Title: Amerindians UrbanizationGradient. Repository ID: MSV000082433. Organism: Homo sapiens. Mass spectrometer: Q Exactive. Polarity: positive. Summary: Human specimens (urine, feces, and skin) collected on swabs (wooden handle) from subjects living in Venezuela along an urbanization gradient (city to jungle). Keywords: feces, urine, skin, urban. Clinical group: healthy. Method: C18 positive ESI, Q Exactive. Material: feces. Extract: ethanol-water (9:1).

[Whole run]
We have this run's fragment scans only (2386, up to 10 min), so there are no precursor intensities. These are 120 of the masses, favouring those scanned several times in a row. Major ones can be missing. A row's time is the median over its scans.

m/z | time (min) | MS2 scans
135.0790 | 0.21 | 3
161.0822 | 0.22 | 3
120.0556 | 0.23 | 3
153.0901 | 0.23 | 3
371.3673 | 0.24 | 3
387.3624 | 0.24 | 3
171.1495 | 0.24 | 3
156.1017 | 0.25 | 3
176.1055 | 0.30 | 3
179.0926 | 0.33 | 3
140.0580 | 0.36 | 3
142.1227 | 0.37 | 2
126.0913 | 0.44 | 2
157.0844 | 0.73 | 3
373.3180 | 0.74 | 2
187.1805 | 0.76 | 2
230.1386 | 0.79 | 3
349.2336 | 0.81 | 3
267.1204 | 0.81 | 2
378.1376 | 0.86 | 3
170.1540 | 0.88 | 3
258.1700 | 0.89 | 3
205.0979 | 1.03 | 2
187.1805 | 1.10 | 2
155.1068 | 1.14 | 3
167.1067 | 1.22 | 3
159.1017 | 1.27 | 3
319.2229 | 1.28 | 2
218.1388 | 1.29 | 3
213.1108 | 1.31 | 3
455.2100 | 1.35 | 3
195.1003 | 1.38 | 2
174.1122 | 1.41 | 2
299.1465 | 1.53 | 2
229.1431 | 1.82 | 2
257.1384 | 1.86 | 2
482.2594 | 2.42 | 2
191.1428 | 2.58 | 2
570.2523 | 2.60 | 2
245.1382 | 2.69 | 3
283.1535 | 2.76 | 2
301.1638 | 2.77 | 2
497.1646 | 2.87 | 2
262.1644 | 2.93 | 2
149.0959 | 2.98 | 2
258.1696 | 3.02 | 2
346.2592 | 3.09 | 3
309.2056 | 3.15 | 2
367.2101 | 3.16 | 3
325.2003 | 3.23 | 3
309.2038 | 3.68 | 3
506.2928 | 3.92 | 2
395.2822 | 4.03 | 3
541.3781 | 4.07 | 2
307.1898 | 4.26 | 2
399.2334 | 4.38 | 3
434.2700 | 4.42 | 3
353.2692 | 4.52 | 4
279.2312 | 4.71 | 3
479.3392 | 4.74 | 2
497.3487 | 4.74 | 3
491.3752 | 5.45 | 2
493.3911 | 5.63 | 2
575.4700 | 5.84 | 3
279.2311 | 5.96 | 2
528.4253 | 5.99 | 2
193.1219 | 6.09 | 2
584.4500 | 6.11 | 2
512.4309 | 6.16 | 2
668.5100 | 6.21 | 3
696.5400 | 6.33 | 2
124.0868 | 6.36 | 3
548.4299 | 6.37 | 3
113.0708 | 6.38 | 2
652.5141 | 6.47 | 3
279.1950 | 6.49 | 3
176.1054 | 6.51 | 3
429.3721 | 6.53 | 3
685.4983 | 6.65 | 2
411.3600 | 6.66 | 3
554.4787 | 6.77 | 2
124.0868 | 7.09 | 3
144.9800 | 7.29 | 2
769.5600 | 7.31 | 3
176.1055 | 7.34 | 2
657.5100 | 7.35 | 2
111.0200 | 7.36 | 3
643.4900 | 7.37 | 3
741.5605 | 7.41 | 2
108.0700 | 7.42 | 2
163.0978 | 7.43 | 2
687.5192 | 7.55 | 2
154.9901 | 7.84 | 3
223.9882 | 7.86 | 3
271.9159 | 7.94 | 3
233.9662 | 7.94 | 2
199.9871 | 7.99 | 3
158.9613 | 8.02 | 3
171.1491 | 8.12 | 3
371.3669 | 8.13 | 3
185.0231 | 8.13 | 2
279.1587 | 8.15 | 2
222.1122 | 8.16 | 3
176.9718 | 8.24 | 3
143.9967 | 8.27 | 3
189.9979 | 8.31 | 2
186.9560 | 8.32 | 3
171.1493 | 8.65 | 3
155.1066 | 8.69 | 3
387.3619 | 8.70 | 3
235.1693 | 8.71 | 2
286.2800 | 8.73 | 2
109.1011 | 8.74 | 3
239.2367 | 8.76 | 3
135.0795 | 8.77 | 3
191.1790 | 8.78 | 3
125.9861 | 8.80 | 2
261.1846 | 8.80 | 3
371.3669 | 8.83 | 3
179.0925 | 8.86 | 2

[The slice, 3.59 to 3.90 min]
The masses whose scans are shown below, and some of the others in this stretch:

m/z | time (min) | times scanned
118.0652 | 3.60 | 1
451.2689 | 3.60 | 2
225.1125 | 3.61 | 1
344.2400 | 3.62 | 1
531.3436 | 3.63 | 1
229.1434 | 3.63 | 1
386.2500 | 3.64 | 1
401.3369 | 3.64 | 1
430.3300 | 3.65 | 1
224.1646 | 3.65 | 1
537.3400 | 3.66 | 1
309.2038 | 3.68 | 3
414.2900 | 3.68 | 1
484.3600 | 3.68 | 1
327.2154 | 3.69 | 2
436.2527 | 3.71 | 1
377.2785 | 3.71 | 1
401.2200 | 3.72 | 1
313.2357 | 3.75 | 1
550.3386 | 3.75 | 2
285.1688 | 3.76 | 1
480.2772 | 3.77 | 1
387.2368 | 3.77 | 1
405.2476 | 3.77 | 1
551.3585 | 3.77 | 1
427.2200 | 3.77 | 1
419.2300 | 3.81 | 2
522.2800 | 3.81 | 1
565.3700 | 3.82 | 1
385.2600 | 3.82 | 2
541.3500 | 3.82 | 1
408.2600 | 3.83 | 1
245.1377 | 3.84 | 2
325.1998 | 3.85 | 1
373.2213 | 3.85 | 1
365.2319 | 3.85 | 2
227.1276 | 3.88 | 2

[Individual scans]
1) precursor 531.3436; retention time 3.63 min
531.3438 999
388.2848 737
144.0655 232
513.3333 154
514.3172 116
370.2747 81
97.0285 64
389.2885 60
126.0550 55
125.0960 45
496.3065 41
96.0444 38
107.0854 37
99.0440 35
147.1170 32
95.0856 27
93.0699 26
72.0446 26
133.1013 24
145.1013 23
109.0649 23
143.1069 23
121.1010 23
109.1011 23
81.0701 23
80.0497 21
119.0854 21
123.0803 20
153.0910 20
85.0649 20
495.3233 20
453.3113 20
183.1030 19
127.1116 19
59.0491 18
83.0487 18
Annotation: Ion C30H47N2O6+, likely [M+H]+ of C30H46N2O6; structure open. Estimated probability 0.81.

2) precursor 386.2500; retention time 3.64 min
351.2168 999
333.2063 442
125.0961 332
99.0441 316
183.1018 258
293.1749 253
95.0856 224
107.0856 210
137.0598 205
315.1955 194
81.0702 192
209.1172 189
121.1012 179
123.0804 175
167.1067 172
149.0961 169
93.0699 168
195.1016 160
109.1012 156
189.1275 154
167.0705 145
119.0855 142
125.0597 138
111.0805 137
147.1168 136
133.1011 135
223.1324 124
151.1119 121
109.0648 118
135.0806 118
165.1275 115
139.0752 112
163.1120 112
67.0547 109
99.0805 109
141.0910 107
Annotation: Ion C20H36NO6+, likely [M+NH4]+ of C20H32O6; structure open. Estimated probability 0.92.

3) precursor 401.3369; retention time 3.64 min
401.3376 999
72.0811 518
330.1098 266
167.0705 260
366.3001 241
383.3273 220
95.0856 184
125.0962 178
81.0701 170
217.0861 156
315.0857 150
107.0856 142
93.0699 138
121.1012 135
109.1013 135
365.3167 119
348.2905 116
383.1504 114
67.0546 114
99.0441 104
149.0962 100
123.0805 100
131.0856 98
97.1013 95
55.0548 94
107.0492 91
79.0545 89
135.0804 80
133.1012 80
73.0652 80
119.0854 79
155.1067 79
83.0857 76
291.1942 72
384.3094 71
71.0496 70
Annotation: Ion C22H45N2O4+, likely [M+H]+ of C22H44N2O4; structure open. A better scan would help confirm this. Estimated probability 0.75.

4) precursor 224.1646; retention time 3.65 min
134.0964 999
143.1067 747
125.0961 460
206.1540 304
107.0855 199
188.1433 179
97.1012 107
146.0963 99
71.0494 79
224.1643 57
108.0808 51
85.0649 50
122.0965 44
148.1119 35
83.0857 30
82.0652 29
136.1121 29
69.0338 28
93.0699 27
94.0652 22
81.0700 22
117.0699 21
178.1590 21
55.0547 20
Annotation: Ion formula C13H22NO2+; adduct and structure open. Estimated probability 1.00.

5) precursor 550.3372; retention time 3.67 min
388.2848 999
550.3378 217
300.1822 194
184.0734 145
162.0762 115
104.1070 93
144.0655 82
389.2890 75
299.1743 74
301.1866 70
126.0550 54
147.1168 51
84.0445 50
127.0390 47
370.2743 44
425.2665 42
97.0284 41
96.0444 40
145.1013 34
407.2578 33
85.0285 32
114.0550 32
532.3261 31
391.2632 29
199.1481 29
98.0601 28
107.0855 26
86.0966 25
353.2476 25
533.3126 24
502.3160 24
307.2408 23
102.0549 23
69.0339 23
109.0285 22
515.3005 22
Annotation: Precursor ion composition C30H48NO8+; no structure assigned.

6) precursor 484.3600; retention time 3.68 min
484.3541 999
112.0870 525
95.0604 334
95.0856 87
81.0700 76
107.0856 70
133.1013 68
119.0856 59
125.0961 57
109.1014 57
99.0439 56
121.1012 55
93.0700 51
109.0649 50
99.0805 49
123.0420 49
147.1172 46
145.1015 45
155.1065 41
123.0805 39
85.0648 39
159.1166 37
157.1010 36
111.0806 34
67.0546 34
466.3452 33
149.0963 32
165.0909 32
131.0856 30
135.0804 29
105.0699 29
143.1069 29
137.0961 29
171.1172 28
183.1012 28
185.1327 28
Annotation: Small ions: 119.0856 C9H11+, 107.0856 C8H11+, 95.0856 C7H11+, 95.0604 C5H7N2+, 81.0700 C6H9+.

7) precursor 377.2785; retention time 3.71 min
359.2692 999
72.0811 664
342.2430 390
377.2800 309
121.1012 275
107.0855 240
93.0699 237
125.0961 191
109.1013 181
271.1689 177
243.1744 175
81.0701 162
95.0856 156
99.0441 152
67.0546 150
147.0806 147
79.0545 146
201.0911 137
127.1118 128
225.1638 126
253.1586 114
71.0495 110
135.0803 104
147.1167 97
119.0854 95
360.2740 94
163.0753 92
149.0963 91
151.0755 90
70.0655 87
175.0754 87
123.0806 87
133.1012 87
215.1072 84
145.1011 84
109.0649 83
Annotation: Ion C22H37N2O3+, likely [M+H]+ of C22H36N2O3; structure open. Estimated probability 0.93.

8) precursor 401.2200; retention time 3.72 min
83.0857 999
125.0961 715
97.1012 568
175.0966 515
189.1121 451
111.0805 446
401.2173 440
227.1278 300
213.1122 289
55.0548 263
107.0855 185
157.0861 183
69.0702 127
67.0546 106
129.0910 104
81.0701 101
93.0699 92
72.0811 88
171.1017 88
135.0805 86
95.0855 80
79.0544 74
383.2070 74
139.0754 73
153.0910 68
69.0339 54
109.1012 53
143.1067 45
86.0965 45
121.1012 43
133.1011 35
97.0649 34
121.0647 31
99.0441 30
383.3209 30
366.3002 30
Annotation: Best ion formula, uncertain: C20H33O8+. Estimated probability 0.70.

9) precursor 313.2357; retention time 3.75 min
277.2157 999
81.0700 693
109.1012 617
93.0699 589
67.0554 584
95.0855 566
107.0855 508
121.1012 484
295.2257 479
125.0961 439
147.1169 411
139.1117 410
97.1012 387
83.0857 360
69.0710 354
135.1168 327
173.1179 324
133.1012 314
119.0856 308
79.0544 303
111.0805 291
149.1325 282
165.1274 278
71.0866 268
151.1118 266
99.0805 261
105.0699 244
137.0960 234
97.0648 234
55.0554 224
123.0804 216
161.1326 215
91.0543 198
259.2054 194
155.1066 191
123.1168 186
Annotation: Ion formula C18H33O4+; adduct and structure open. Estimated probability 1.00.

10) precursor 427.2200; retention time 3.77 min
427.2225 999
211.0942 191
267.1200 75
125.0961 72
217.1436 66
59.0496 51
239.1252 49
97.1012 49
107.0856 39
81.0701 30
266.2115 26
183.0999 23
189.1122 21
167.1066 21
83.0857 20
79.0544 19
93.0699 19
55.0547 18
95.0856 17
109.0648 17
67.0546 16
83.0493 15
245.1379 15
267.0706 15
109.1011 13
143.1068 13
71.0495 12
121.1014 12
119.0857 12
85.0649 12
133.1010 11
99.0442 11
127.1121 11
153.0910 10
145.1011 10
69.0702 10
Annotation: Small ions: 107.0856 C8H11+, 97.1012 C7H13+, 83.0857 C6H11+, 81.0701 C6H9+, 59.0496 C3H7O+.

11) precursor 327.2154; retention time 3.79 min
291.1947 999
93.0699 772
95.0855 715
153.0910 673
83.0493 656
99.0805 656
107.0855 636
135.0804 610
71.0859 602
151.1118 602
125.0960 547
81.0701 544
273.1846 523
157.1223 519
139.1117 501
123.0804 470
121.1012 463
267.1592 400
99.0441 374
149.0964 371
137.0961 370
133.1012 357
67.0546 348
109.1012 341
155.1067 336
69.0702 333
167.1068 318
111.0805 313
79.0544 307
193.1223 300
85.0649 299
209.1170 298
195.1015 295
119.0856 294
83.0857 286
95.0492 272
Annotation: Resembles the [M+H-H2O]+ spectrum of FA 18:2;O3 (m/z 311.2217); the precursor differs by +O. Ion formula C18H31O5+. Treat the relationship as a lead only.

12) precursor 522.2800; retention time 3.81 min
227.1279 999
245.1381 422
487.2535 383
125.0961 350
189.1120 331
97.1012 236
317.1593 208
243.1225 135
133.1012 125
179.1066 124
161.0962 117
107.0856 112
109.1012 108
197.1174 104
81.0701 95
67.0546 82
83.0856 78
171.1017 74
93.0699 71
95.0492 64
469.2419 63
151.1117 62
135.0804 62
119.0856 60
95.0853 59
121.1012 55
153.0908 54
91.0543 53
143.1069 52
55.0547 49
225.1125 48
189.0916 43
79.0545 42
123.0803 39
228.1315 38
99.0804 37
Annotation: Small ions: 109.1012 C8H13+, 107.0856 C8H11+, 97.1012 C7H13+, 81.0701 C6H9+, 67.0546 C5H7+.

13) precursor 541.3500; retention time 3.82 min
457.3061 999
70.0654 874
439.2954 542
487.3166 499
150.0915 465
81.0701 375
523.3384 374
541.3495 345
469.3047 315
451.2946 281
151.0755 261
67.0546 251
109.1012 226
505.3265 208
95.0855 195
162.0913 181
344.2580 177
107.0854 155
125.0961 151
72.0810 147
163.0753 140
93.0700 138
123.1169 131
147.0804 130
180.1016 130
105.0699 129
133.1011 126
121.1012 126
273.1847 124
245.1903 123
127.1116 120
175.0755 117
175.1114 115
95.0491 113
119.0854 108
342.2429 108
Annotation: Candidate ion formulas, none certain: C28H49N2O8+, score 0.26. Precursor loses H2O to 523.3384, 3 H2O to 487.3166. Small ions: 109.1012 C8H13+, 95.0855 C7H11+, 81.0701 C6H9+, 70.0654 C4H8N+, 67.0546 C5H7+. Possible markers: 70.0654 (proline immonium).

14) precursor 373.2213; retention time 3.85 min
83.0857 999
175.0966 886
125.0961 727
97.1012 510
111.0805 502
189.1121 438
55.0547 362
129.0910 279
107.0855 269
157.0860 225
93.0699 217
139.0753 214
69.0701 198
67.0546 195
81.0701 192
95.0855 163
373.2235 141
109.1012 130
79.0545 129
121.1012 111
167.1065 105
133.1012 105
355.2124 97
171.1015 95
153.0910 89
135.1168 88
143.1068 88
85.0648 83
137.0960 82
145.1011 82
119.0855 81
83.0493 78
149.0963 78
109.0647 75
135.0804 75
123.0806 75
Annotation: Best ion formula, uncertain: C19H33O7+. Estimated probability 0.88.

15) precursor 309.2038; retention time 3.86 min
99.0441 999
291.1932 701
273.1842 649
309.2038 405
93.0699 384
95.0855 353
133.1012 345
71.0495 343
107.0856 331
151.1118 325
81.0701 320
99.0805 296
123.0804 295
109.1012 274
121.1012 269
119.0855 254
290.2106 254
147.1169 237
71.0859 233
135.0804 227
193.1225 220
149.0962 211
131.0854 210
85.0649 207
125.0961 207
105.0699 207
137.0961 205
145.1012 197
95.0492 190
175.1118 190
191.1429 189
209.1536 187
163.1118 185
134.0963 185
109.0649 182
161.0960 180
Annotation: Ion formula C18H29O4+; adduct and structure open. Estimated probability 1.00.

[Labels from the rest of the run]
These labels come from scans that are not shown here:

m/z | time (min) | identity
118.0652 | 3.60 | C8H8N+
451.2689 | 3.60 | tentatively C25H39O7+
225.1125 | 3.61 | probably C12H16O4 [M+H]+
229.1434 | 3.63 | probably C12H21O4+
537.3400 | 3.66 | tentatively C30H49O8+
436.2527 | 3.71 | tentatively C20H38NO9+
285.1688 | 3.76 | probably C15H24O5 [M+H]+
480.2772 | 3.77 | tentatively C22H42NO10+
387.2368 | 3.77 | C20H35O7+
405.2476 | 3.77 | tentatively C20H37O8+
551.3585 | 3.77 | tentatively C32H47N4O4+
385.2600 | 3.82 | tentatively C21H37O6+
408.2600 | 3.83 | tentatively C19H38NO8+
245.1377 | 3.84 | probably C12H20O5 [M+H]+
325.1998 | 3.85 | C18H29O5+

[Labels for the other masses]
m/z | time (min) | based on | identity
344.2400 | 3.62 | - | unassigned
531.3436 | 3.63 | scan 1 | probably C30H46N2O6 [M+H]+
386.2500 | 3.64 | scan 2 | probably C20H32O6 [M+NH4]+
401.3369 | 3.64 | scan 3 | probably C22H44N2O4 [M+H]+
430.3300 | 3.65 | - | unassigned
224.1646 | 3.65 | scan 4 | C13H22NO2+
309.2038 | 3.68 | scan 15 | C18H29O4+
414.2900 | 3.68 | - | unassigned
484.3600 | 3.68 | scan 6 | unassigned
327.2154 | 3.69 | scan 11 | C18H31O5+
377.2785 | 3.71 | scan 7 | probably C22H36N2O3 [M+H]+
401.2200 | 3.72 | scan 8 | tentatively C20H33O8+
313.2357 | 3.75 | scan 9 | C18H33O4+
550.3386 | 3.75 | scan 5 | C30H48NO8+
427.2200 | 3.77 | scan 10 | unassigned
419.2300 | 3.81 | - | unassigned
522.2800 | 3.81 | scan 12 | unassigned
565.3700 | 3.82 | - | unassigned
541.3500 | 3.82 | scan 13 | unassigned
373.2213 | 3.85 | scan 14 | tentatively C19H33O7+
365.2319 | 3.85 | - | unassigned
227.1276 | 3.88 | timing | probably [M+H-H2O]+ of the molecule that gives 245.1377 (C12H20O5)

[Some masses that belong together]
- At 3.84 min, 2 masses probably come from one molecule, C12H20O5: 245.1377 [M+H]+ and 227.1276 [M+H-H2O]+.